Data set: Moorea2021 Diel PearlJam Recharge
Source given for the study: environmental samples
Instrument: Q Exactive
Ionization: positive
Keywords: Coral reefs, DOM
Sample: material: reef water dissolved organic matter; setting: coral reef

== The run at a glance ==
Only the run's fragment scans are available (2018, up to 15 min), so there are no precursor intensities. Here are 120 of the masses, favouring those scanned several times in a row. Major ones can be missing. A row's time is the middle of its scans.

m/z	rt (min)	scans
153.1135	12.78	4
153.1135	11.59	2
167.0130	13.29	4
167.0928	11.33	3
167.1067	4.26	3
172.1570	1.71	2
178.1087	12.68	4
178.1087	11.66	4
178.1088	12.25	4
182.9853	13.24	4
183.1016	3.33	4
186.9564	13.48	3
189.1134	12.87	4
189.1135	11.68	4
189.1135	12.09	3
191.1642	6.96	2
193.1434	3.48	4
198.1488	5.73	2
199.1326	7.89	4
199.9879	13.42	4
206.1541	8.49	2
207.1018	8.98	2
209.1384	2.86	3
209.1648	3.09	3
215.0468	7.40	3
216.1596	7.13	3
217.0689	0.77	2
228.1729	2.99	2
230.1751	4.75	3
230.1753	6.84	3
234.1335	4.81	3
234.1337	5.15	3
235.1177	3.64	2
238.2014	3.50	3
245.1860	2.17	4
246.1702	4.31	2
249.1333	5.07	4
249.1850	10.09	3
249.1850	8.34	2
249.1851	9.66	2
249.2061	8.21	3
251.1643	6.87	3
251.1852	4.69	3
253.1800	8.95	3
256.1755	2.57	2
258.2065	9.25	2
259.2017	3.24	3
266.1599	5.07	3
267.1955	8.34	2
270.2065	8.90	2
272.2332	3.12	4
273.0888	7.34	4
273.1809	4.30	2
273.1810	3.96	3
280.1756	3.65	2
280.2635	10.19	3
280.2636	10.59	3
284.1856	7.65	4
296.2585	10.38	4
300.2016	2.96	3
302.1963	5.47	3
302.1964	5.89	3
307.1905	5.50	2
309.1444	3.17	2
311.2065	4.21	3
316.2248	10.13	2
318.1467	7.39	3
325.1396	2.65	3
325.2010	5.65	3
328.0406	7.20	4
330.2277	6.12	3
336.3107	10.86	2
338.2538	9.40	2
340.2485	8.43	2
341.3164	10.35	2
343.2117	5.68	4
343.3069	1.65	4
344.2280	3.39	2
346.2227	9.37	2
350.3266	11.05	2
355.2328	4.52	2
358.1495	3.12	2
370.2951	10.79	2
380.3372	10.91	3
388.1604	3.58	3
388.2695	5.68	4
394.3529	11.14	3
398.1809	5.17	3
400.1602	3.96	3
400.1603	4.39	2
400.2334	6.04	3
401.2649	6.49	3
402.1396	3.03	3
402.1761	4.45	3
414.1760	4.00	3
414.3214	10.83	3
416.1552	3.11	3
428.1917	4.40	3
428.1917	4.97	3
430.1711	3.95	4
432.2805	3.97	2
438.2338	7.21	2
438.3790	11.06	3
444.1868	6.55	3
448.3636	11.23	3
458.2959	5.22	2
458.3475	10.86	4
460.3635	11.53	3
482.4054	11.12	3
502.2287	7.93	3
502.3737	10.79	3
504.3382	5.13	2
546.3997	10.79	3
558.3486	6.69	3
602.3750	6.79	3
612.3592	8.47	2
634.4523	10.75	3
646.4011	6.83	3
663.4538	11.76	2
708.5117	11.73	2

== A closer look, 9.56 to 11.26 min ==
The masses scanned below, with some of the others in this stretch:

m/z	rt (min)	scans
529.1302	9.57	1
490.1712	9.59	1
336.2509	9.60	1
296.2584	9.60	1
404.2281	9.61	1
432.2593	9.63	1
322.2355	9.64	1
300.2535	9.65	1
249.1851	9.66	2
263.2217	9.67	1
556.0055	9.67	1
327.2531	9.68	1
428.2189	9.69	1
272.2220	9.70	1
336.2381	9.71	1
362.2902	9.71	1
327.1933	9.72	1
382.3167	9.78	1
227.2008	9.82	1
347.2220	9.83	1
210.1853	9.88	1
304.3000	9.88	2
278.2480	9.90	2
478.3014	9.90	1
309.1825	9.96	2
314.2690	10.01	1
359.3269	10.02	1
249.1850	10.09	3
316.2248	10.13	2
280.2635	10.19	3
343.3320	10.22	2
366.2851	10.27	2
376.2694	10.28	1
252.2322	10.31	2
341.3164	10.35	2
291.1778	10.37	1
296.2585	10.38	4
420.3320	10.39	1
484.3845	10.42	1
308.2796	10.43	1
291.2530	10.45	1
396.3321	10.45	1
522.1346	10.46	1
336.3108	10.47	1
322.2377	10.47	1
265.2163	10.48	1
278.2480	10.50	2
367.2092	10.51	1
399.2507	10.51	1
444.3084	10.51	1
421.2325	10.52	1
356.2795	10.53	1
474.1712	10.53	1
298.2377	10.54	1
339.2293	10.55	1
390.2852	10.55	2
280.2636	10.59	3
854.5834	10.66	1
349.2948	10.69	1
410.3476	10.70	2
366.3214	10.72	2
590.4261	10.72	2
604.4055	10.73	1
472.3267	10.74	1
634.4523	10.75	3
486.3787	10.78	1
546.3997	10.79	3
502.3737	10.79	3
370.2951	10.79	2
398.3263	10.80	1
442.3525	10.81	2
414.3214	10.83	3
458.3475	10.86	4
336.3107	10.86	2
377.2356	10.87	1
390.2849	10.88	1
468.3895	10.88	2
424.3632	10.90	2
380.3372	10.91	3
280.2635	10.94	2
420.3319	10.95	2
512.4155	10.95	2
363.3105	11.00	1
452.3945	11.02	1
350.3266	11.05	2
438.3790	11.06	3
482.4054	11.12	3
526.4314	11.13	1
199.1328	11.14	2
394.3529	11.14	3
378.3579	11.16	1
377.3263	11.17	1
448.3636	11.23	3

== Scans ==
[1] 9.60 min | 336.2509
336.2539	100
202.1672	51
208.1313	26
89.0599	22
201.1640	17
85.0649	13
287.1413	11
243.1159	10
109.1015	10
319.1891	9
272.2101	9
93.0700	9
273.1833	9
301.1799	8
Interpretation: Small ions: 109.1015 C8H13+, 93.0700 C7H9+, 89.0599 C4H9O2+, 85.0649 C5H9O+.

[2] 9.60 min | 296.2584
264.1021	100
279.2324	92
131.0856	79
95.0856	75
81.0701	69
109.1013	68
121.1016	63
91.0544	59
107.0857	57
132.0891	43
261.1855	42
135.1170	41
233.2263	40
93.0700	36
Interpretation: Ion formula C18H34NO2+; adduct and structure open.
Assigned peaks:
- 279.2324: C18H31O2+
- 233.2263: C17H29+
- 135.1170: C10H15+
- 131.0856: C10H11+
- 121.1016: C9H13+
- 109.1013: C8H13+
- 107.0857: C8H11+
- 95.0856: C7H11+
- 93.0700: C7H9+
- 91.0544: C7H7+
- 81.0701: C6H9+

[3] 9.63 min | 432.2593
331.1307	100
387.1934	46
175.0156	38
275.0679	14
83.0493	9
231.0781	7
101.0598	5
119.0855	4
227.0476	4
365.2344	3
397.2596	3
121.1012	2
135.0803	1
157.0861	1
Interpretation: Ion formula probably C21H38NO8+. This ion alone may not settle the call. Much of the strong signal is not assigned to this ion.

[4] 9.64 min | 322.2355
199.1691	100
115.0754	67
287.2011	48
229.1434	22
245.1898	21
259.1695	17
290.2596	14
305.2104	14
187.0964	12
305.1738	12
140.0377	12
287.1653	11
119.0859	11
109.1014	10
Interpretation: Ion formula probably C17H33NNaO3+. This ion alone may not settle the call.
Assigned peaks:
- 245.1898: C17H25O+
- 199.1691: C12H23O2+
- 119.0859: C9H11+
- 115.0754: C6H11O2+
- 109.1014: C8H13+

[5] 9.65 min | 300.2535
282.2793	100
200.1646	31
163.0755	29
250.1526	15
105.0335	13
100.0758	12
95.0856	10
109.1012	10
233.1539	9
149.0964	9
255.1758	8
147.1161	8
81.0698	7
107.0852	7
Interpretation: Ion formula C17H34NO3+; adduct and structure open.

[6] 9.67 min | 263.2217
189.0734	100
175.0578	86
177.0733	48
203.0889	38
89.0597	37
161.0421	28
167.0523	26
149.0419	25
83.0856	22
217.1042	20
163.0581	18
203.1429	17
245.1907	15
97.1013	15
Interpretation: Likely formula C14H30O4 ([M+H]+, ion C14H31O4+).

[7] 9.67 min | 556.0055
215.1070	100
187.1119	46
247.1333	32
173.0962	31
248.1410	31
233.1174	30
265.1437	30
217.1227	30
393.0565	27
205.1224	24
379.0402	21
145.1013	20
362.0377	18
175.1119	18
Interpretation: Small ions: 145.1013 C11H13+.

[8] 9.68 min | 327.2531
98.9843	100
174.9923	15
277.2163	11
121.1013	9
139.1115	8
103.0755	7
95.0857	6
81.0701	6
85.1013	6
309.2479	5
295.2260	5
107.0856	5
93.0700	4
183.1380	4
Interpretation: Likely formula C19H34O4 ([M+H]+, ion C19H35O4+). Much of the strong signal is not assigned to this ion.

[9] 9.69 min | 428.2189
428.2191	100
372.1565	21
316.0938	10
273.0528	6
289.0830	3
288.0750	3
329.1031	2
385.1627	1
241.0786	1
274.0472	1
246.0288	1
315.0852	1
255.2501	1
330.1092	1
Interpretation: Mass differences fit C4H8 to 372.1565. Candidate ion formulas, none certain: C21H35NO6P+, score 0.12.

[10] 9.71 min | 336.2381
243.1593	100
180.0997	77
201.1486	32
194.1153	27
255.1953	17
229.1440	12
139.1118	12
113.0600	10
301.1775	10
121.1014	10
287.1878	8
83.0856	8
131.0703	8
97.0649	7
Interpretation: Tentatively bis(2-methoxyethyl) decanedioate, COCCOC(=O)CCCCCCCCC(=O)OCCOC or a related isomer (C16H30O6, [M+NH4]+). Likely class: Fatty Acyls.
Chance of each structure for C16H30O6 [M+NH4]+:
- bis(2-methoxyethyl) decanedioate, COCCOC(=O)CCCCCCCCC(=O)OCCOC: 0.35
- something else: 0.65
Assigned peaks:
- 255.1953: C15H27O3+
- 243.1593: C13H23O4+
- 201.1486: C11H21O3+
- 139.1118: C9H15O+
- 131.0703: C6H11O3+
- 121.1014: C9H13+
- 113.0600: C6H9O2+
- 97.0649: C6H9O+
- 83.0856: C6H11+

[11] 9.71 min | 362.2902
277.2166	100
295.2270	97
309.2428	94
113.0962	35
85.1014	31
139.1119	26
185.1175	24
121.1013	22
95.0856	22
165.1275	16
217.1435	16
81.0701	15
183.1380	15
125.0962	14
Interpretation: Tentatively the lipid FA 18:1;O3 methyl ester (C19H36O5, [M+NH4]+).
Assigned peaks:
- 309.2428: C19H33O3+
- 295.2270: C18H31O3+
- 277.2166: C18H29O2+
- 217.1435: C11H21O4+
- 185.1175: C10H17O3+
- 183.1380: C11H19O2+
- 165.1275: C11H17O+
- 139.1119: C9H15O+
- 125.0962: C8H13O+
- 121.1013: C9H13+
- 113.0962: C7H13O+
- 95.0856: C7H11+
- 85.1014: C6H13+
- 81.0701: C6H9+

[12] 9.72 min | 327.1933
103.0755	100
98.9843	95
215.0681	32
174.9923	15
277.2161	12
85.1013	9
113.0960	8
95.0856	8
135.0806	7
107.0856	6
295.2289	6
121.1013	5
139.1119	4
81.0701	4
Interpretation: Ion formula probably C14H32O6P+.
Assigned peaks:
- 215.0681: C6H16O6P+
- 139.1119: C9H15O+
- 135.0806: C9H11O+
- 121.1013: C9H13+
- 113.0960: C7H13O+
- 107.0856: C8H11+
- 103.0755: C5H11O2+
- 98.9843: H4O4P+
- 95.0856: C7H11+
- 85.1013: C6H13+
- 81.0701: C6H9+

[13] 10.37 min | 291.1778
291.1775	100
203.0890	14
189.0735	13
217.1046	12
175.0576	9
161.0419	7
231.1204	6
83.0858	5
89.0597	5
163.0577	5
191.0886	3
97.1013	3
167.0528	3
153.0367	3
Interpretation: Ion formula probably C18H27OS+.
Assigned peaks:
- 291.1775: precursor
- 231.1204: C15H19S+
- 217.1046: C14H17S+
- 203.0890: C13H15S+
- 191.0886: C12H15S+
- 189.0735: C12H13S+
- 175.0576: C11H11S+
- 167.0528: C9H11OS+
- 163.0577: C10H11S+
- 161.0419: C10H9S+
- 153.0367: C8H9OS+
- 97.1013: C7H13+
- 83.0858: C6H11+

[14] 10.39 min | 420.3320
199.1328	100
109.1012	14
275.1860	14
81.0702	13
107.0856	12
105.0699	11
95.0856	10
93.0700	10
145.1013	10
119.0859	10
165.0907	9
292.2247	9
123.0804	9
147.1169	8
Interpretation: Ion formula probably C22H46NO6+. This ion alone may not settle the call.
Assigned peaks:
- 275.1860: C14H27O5+
- 199.1328: C11H19O3+
- 165.0907: C10H13O2+
- 147.1169: C11H15+
- 145.1013: C11H13+
- 123.0804: C8H11O+
- 119.0859: C9H11+
- 109.1012: C8H13+
- 107.0856: C8H11+
- 105.0699: C8H9+
- 95.0856: C7H11+
- 93.0700: C7H9+
- 81.0702: C6H9+

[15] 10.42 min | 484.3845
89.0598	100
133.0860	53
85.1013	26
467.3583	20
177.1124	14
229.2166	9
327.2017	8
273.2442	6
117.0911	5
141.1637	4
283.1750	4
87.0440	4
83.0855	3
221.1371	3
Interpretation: Tentatively CCCCCCCCCCOCCOCCOCCOCCOCCOCCOCCO or a related isomer (C24H50O8, [M+NH4]+). Likely class: Organooxygen compounds.
Assigned peaks:
- 467.3583: C24H51O8+
- 327.2017: C14H31O8+
- 229.2166: C14H29O2+
- 177.1124: C8H17O4+
- 133.0860: C6H13O3+
- 117.0911: C6H13O2+
- 89.0598: C4H9O2+
- 85.1013: C6H13+

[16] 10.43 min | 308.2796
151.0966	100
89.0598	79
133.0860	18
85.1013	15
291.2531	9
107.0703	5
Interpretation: Tentatively 2-[2-(2-decoxyethoxy)ethoxy]ethanol, CCCCCCCCCCOCCOCCOCCO or a related isomer (C16H34O4, [M+NH4]+). Likely class: Organooxygen compounds.
Assigned peaks:
- 291.2531: C16H35O4+
- 151.0966: C6H15O4+
- 107.0703: C4H11O3+
- 85.1013: C6H13+

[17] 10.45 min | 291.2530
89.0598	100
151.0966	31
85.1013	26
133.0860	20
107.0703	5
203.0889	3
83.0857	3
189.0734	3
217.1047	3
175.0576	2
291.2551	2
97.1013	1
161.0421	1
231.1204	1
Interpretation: Comes out with scan 16, and the two masses fit one molecule, C16H34O4, as [M+NH4]+ there and [M+H]+ here. Tentatively 2-[2-(2-decoxyethoxy)ethoxy]ethanol, CCCCCCCCCCOCCOCCOCCO or a related isomer (C16H34O4, [M+H]+). Likely class: Organooxygen compounds.
Assigned peaks:
- 291.2551: precursor
- 151.0966: C6H15O4+
- 107.0703: C4H11O3+
- 85.1013: C6H13+

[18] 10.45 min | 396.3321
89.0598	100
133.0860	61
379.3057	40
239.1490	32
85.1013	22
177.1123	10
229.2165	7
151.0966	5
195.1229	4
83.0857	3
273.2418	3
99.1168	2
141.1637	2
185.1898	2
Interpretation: Tentatively 2-[2-[2-[2-(2-decoxyethoxy)ethoxy]ethoxy]ethoxy]ethanol, CCCCCCCCCCOCCOCCOCCOCCOCCO or a related isomer (C20H42O6, [M+NH4]+). Likely class: Organooxygen compounds.
Assigned peaks:
- 379.3057: C20H43O6+
- 239.1490: C10H23O6+
- 195.1229: C8H19O5+
- 177.1123: C8H17O4+
- 151.0966: C6H15O4+
- 133.0860: C6H13O3+
- 89.0598: C4H9O2+
- 85.1013: C6H13+

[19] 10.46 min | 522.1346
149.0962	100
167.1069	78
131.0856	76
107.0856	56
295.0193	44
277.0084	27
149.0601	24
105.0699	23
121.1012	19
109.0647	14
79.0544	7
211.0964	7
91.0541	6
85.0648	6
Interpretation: Small ions: 149.0962 C10H13O+, 131.0856 C10H11+, 121.1012 C9H13+, 109.0647 C7H9O+, 107.0856 C8H11+, 105.0699 C8H9+, 91.0541 C7H7+, 85.0648 C5H9O+, 79.0544 C6H7+. Candidate ion formulas, none certain: C18H30NNaO13P+, score 0.24.

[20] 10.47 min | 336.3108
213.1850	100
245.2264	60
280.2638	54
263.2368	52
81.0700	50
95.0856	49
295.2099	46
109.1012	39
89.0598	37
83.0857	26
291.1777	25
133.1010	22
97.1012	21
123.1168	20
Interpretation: Likely formula C18H38O4 ([M+NH4]+, ion C18H42NO4+).
Assigned peaks:
- 133.1010: C10H13+
- 123.1168: C9H15+
- 109.1012: C8H13+
- 97.1012: C7H13+
- 95.0856: C7H11+
- 83.0857: C6H11+
- 81.0700: C6H9+

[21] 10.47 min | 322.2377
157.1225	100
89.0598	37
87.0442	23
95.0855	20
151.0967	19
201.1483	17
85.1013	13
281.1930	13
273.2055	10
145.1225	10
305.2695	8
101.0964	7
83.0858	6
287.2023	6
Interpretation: Likely formula C19H28O3 ([M+NH4]+, ion C19H32NO3+).
Assigned peaks:
- 201.1483: C11H21O3+
- 157.1225: C9H17O2+
- 145.1225: C8H17O2+
- 101.0964: C6H13O+
- 95.0855: C7H11+
- 87.0442: C4H7O2+
- 85.1013: C6H13+
- 83.0858: C6H11+

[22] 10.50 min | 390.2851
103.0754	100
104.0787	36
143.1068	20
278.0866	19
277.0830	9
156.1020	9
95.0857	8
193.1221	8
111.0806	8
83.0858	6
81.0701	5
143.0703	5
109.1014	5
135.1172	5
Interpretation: Ion formula probably C20H40NO6+.
Assigned peaks:
- 193.1221: C12H17O2+
- 156.1020: C8H14NO2+
- 143.1068: C8H15O2+
- 143.0703: C7H11O3+
- 135.1172: C10H15+
- 111.0806: C7H11O+
- 109.1014: C8H13+
- 103.0754: C5H11O2+
- 95.0857: C7H11+
- 83.0858: C6H11+
- 81.0701: C6H9+

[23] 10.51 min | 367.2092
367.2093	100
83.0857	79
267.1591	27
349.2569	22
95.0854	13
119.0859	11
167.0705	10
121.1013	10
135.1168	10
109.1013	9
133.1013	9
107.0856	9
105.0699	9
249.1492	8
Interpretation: Likely formula C18H32O6 ([M+Na]+, ion C18H32NaO6+). Likely class: Fatty Acyls. This ion alone may not settle the call.
Assigned peaks:
- 367.2093: precursor
- 267.1591: C15H23O4+
- 249.1492: C15H21O3+
- 167.0705: C9H11O3+
- 135.1168: C10H15+
- 133.1013: C10H13+
- 121.1013: C9H13+
- 119.0859: C9H11+
- 109.1013: C8H13+
- 107.0856: C8H11+
- 105.0699: C8H9+
- 95.0854: C7H11+
- 83.0857: C6H11+

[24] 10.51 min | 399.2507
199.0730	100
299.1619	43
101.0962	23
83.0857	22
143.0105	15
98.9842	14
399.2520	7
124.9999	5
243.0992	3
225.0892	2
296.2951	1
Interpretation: Level 2: Tri(butoxyethyl)phosphate | C18H39O7P | [M+H]+ | CCCCOCCOP(=O)(OCCOCCCC)OCCOCCCC.
Assigned peaks:
- 399.2520: precursor
- 299.1619: C12H28O6P+
- 243.0992: C8H20O6P+
- 225.0892: C8H18O5P+
- 199.0730: C6H16O5P+
- 143.0105: C2H8O5P+
- 124.9999: C2H6O4P+
- 101.0962: C6H13O+
- 98.9842: H4O4P+
- 83.0857: C6H11+

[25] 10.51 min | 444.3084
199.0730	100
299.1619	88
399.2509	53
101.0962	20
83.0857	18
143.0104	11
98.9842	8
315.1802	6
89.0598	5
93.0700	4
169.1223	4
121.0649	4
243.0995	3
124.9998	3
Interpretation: Likely formula C20H43O7P ([M+NH4]+, ion C20H47NO7P+).
Chance of each structure for C20H43O7P [M+NH4]+:
- CCCCCCOCCOP(=O)(OCCOCCCC)OCCOCCCC (in silico): 0.10
- something else: 0.90
Assigned peaks:
- 399.2509: C18H40O7P+
- 299.1619: C12H28O6P+
- 199.0730: C6H16O5P+
- 169.1223: C10H17O2+
- 143.0104: C2H8O5P+
- 101.0962: C6H13O+
- 98.9842: H4O4P+
- 93.0700: C7H9+
- 89.0598: C4H9O2+
- 83.0857: C6H11+

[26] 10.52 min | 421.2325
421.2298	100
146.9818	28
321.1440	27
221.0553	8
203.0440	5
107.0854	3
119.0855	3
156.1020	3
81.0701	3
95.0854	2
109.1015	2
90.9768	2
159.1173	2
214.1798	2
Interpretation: Elutes with scan 24, and the two masses fit one molecule, C18H39O7P, as [M+H]+ there and [M+Na]+ here. Going by this scan only: Candidate ion formulas, none certain: C18H39NaO7P+, score 0.54. The first would be C18H39O7P as [M+Na]+. Under C18H39NaO7P+: assigned product ions: 321.1440 C12H27NaO6P+, 221.0553 C6H15NaO5P+, 203.0440 C6H13NaO4P+, 159.1173 C12H15+, 146.9818 C2H5NaO4P+, 119.0855 C9H11+, 109.1015 C8H13+, 107.0854 C8H11+, 95.0854 C7H11+, 81.0701 C6H9+. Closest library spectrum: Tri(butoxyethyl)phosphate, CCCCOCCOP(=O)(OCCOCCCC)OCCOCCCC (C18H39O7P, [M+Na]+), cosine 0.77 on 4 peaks; too weak to name it.

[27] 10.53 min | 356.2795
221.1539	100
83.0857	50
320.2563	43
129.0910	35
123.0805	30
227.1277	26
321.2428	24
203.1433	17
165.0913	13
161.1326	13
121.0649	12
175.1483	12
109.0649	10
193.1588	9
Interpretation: Ion formula C20H38NO4+; adduct and structure open. A better scan would help confirm this.
Assigned peaks:
- 321.2428: C20H33O3+
- 227.1277: C12H19O4+
- 193.1588: C13H21O+
- 175.1483: C13H19+
- 165.0913: C10H13O2+
- 161.1326: C12H17+
- 129.0910: C7H13O2+
- 123.0805: C8H11O+
- 121.0649: C8H9O+
- 109.0649: C7H9O+
- 83.0857: C6H11+

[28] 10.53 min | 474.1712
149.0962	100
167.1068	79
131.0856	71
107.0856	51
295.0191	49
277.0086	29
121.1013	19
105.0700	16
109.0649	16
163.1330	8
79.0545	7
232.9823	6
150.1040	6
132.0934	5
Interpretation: Small ions: 163.1330 C8H19O3+, 149.0962 C10H13O+, 131.0856 C10H11+, 121.1013 C9H13+, 109.0649 C7H9O+, 107.0856 C8H11+, 105.0700 C8H9+, 79.0545 C6H7+.

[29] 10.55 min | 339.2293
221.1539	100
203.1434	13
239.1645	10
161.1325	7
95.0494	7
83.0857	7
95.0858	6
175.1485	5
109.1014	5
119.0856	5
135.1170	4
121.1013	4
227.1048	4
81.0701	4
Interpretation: Ion formula probably C16H36O5P+. A better scan would help confirm this.
Assigned peaks:
- 227.1048: C8H20O5P+
- 221.1539: C14H21O2+
- 203.1434: C14H19O+
- 175.1485: C13H19+
- 161.1325: C12H17+
- 135.1170: C10H15+
- 121.1013: C9H13+
- 119.0856: C9H11+
- 109.1014: C8H13+
- 95.0858: C7H11+
- 95.0494: C6H7O+
- 83.0857: C6H11+
- 81.0701: C6H9+

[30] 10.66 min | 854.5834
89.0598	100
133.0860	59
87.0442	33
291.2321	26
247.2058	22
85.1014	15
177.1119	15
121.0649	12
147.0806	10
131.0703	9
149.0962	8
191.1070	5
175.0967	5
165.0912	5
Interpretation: Tentatively CCCCCCCCCc1ccc(OCCOCCOCCOCCOCCOCCOCCOCCOCCOCCOCCOCCOCCOCCO)cc1 or a related isomer (C43H80O15, [M+NH4]+).
Chance of each structure for C43H80O15 [M+NH4]+:
- CCCCCCCCCc1ccc(OCCOCCOCCOCCOCCOCCOCCOCCOCCOCCOCCOCCOCCOCCO)cc1: 0.33
- CCC(C)CCC(CC)c1ccc(OCCOCCOCCOCCOCCOCCOCCOCCOCCOCCOCCOCCOCCOCCO)cc1: 0.06
- CCCCCCC(C)(C)c1ccc(OCCOCCOCCOCCOCCOCCOCCOCCOCCOCCOCCOCCOCCOCCO)cc1: 0.04
- something else: 0.57
Assigned peaks:
- 291.2321: C19H31O2+
- 247.2058: C17H27O+
- 191.1070: C12H15O2+
- 177.1119: C8H17O4+
- 175.0967: C8H15O4+
- 165.0912: C10H13O2+
- 149.0962: C10H13O+
- 147.0806: C10H11O+
- 133.0860: C6H13O3+
- 131.0703: C6H11O3+
- 121.0649: C8H9O+
- 89.0598: C4H9O2+
- 87.0442: C4H7O2+
- 85.1014: C6H13+

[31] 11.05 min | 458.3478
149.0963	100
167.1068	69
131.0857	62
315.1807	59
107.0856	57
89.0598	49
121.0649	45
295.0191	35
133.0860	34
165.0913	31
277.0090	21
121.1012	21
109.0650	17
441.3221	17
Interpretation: Likely formula C25H44O6 ([M+NH4]+, ion C25H48NO6+).
Assigned peaks:
- 441.3221: C25H45O6+
- 315.1807: C16H27O6+
- 167.1068: C10H15O2+
- 165.0913: C10H13O2+
- 149.0963: C10H13O+
- 131.0857: C10H11+
- 121.1012: C9H13+
- 121.0649: C8H9O+
- 109.0650: C7H9O+
- 107.0856: C8H11+

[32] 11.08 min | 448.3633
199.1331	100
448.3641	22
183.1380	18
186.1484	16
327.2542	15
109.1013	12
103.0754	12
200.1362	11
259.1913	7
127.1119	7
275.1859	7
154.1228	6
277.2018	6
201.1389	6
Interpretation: Ion formula probably C24H50NO6+. This ion alone may not settle the call.
Assigned peaks:
- 448.3641: precursor
- 277.2018: C14H29O5+
- 275.1859: C14H27O5+
- 259.1913: C14H27O4+
- 199.1331: C11H19O3+
- 186.1484: C10H20NO2+
- 183.1380: C11H19O2+
- 154.1228: C9H16NO+
- 127.1119: C8H15O+
- 109.1013: C8H13+
- 103.0754: C5H11O2+

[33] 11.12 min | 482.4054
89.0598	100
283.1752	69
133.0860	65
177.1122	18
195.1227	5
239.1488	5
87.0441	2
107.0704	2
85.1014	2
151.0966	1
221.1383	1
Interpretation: Likely formula C25H52O7 ([M+NH4]+, ion C25H56NO7+).
Chance of each structure for C25H52O7 [M+NH4]+:
- CCCCCCCCCCCCCOCCOCCOCCOCCOCCOCCO: 0.27
- CCCCCCCCCCCC(C)OCCOCCOCCOCCOCCOCCO (in silico): 0.08
- something else: 0.65
Assigned peaks:
- 283.1752: C12H27O7+
- 239.1488: C10H23O6+
- 195.1227: C8H19O5+

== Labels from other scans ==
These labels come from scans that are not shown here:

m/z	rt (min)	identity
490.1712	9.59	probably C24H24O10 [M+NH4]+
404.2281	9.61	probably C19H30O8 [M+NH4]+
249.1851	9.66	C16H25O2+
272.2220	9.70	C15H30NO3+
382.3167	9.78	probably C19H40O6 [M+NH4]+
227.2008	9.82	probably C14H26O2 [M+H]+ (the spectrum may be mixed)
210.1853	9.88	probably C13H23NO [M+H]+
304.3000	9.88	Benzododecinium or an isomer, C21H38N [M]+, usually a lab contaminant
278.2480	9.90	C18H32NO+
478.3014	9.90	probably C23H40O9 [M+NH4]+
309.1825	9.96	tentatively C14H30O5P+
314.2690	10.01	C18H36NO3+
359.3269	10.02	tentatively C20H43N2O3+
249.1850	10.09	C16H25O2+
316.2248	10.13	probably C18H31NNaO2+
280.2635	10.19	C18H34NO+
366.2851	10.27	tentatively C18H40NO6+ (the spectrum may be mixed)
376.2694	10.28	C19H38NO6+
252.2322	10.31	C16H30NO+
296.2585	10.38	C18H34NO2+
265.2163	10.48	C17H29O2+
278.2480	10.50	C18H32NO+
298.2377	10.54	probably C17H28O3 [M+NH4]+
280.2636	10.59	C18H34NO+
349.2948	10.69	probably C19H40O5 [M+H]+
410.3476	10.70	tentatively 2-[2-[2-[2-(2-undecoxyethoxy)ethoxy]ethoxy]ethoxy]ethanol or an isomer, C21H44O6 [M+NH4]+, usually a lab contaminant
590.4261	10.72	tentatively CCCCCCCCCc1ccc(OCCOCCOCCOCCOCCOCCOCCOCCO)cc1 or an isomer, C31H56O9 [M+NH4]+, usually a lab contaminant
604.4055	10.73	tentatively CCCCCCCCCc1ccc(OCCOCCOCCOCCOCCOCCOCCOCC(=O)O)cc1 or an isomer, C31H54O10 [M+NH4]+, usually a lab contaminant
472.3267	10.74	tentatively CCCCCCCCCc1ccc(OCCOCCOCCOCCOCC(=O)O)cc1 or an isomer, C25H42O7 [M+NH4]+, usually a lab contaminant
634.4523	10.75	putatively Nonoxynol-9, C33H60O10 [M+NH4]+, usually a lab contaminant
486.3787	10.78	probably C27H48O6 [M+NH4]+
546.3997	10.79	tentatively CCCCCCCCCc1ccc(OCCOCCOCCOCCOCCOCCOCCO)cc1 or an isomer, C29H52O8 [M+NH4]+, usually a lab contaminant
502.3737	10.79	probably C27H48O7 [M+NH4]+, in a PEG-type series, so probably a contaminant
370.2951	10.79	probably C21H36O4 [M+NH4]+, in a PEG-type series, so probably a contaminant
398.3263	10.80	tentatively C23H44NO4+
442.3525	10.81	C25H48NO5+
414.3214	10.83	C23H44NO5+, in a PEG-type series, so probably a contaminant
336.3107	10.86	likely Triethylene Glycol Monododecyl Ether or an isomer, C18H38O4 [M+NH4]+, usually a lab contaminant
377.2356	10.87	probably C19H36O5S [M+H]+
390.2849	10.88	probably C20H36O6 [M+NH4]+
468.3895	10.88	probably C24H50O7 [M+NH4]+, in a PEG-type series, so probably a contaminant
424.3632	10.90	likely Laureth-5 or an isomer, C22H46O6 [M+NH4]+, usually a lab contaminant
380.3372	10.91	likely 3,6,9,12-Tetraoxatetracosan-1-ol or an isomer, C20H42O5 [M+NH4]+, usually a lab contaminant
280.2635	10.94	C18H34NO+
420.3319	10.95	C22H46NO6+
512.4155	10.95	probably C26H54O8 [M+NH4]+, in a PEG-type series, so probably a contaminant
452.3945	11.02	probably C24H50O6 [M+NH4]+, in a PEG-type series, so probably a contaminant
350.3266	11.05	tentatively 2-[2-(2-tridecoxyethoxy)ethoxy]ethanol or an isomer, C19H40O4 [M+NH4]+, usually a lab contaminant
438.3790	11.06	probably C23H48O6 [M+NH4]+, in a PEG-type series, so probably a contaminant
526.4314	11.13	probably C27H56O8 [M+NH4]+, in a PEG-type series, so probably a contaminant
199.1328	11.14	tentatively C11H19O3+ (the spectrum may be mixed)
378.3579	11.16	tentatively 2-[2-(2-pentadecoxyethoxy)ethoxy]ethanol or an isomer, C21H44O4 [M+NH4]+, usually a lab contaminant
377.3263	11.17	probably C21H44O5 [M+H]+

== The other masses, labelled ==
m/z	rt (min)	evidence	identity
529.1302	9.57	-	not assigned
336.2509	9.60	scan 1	not assigned
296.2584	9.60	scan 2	C18H34NO2+
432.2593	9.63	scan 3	tentatively C21H38NO8+ (the spectrum may be mixed)
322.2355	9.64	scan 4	tentatively C17H33NNaO3+
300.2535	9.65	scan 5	probably C17H34NO3+
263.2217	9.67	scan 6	probably C14H30O4 [M+H]+
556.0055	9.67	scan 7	not assigned
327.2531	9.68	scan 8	probably C19H34O4 [M+H]+ (the spectrum may be mixed)
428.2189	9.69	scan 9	not assigned
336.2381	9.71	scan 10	tentatively bis(2-methoxyethyl) decanedioate or an isomer, C16H30O6 [M+NH4]+
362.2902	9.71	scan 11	tentatively FA 18:1;O3 methyl ester, C19H36O5 [M+NH4]+
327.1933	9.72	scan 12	tentatively C14H32O6P+
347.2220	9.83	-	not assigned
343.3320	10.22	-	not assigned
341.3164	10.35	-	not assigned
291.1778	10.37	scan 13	tentatively C18H27OS+
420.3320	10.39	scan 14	tentatively C22H46NO6+
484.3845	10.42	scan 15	tentatively CCCCCCCCCCOCCOCCOCCOCCOCCOCCOCCO or an isomer, C24H50O8 [M+NH4]+, usually a lab contaminant
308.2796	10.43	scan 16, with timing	probably [M+NH4]+ of the molecule that gives 291.2530 (tentatively 2-[2-(2-decoxyethoxy)ethoxy]ethanol or an isomer), usually a lab contaminant
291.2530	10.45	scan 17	tentatively 2-[2-(2-decoxyethoxy)ethoxy]ethanol or an isomer, C16H34O4 [M+H]+, usually a lab contaminant
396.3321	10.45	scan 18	tentatively 2-[2-[2-[2-(2-decoxyethoxy)ethoxy]ethoxy]ethoxy]ethanol or an isomer, C20H42O6 [M+NH4]+, usually a lab contaminant
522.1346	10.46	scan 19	not assigned
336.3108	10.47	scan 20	probably C18H38O4 [M+NH4]+, in a PEG-type series, so probably a contaminant
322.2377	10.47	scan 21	probably C19H28O3 [M+NH4]+
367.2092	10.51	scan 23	probably C18H32O6 [M+Na]+
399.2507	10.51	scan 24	putatively Tri(butoxyethyl)phosphate, C18H39O7P [M+H]+, usually a lab contaminant
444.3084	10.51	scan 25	probably C20H43O7P [M+NH4]+
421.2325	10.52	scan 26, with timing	probably [M+Na]+ of the molecule that gives 399.2507 (putatively Tri(butoxyethyl)phosphate), usually a lab contaminant
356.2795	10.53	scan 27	probably C20H38NO4+
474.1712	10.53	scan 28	not assigned
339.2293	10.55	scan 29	tentatively C16H36O5P+
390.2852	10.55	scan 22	tentatively C20H40NO6+
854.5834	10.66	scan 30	tentatively CCCCCCCCCc1ccc(OCCOCCOCCOCCOCCOCCOCCOCCOCCOCCOCCOCCOCCOCCO)cc1 or an isomer, C43H80O15 [M+NH4]+, usually a lab contaminant
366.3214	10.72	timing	probably [M+NH4]+ of the molecule that gives 349.2948 (C19H40O5)
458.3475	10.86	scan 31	probably C25H44O6 [M+NH4]+, in a PEG-type series, so probably a contaminant
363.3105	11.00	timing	probably [M+H]+ of the molecule that gives 380.3372 (likely 3,6,9,12-Tetraoxatetracosan-1-ol or an isomer), usually a lab contaminant
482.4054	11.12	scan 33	probably C25H52O7 [M+NH4]+, in a PEG-type series, so probably a contaminant
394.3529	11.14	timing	probably [M+NH4]+ of the molecule that gives 377.3263 (C21H44O5)
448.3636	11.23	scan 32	tentatively C24H50NO6+

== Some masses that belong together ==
- At 10.45 min, 2 masses probably come from one molecule, tentatively 2-[2-(2-decoxyethoxy)ethoxy]ethanol or an isomer (C16H34O4), usually a lab contaminant: 291.2530 [M+H]+ and 308.2796 [M+NH4]+.
- At 10.51 min, 2 masses probably come from one molecule, putatively Tri(butoxyethyl)phosphate (C18H39O7P), usually a lab contaminant: 399.2507 [M+H]+ and 421.2325 [M+Na]+.
- At 10.69 min, 2 masses probably come from one molecule, C19H40O5: 349.2948 [M+H]+ and 366.3214 [M+NH4]+.
- At 10.91 min, 2 masses probably come from one molecule, likely 3,6,9,12-Tetraoxatetracosan-1-ol or an isomer (C20H42O5), usually a lab contaminant: 380.3372 [M+NH4]+ and 363.3105 [M+H]+.
- At 11.17 min, 2 masses probably come from one molecule, C21H44O5: 377.3263 [M+H]+ and 394.3529 [M+NH4]+.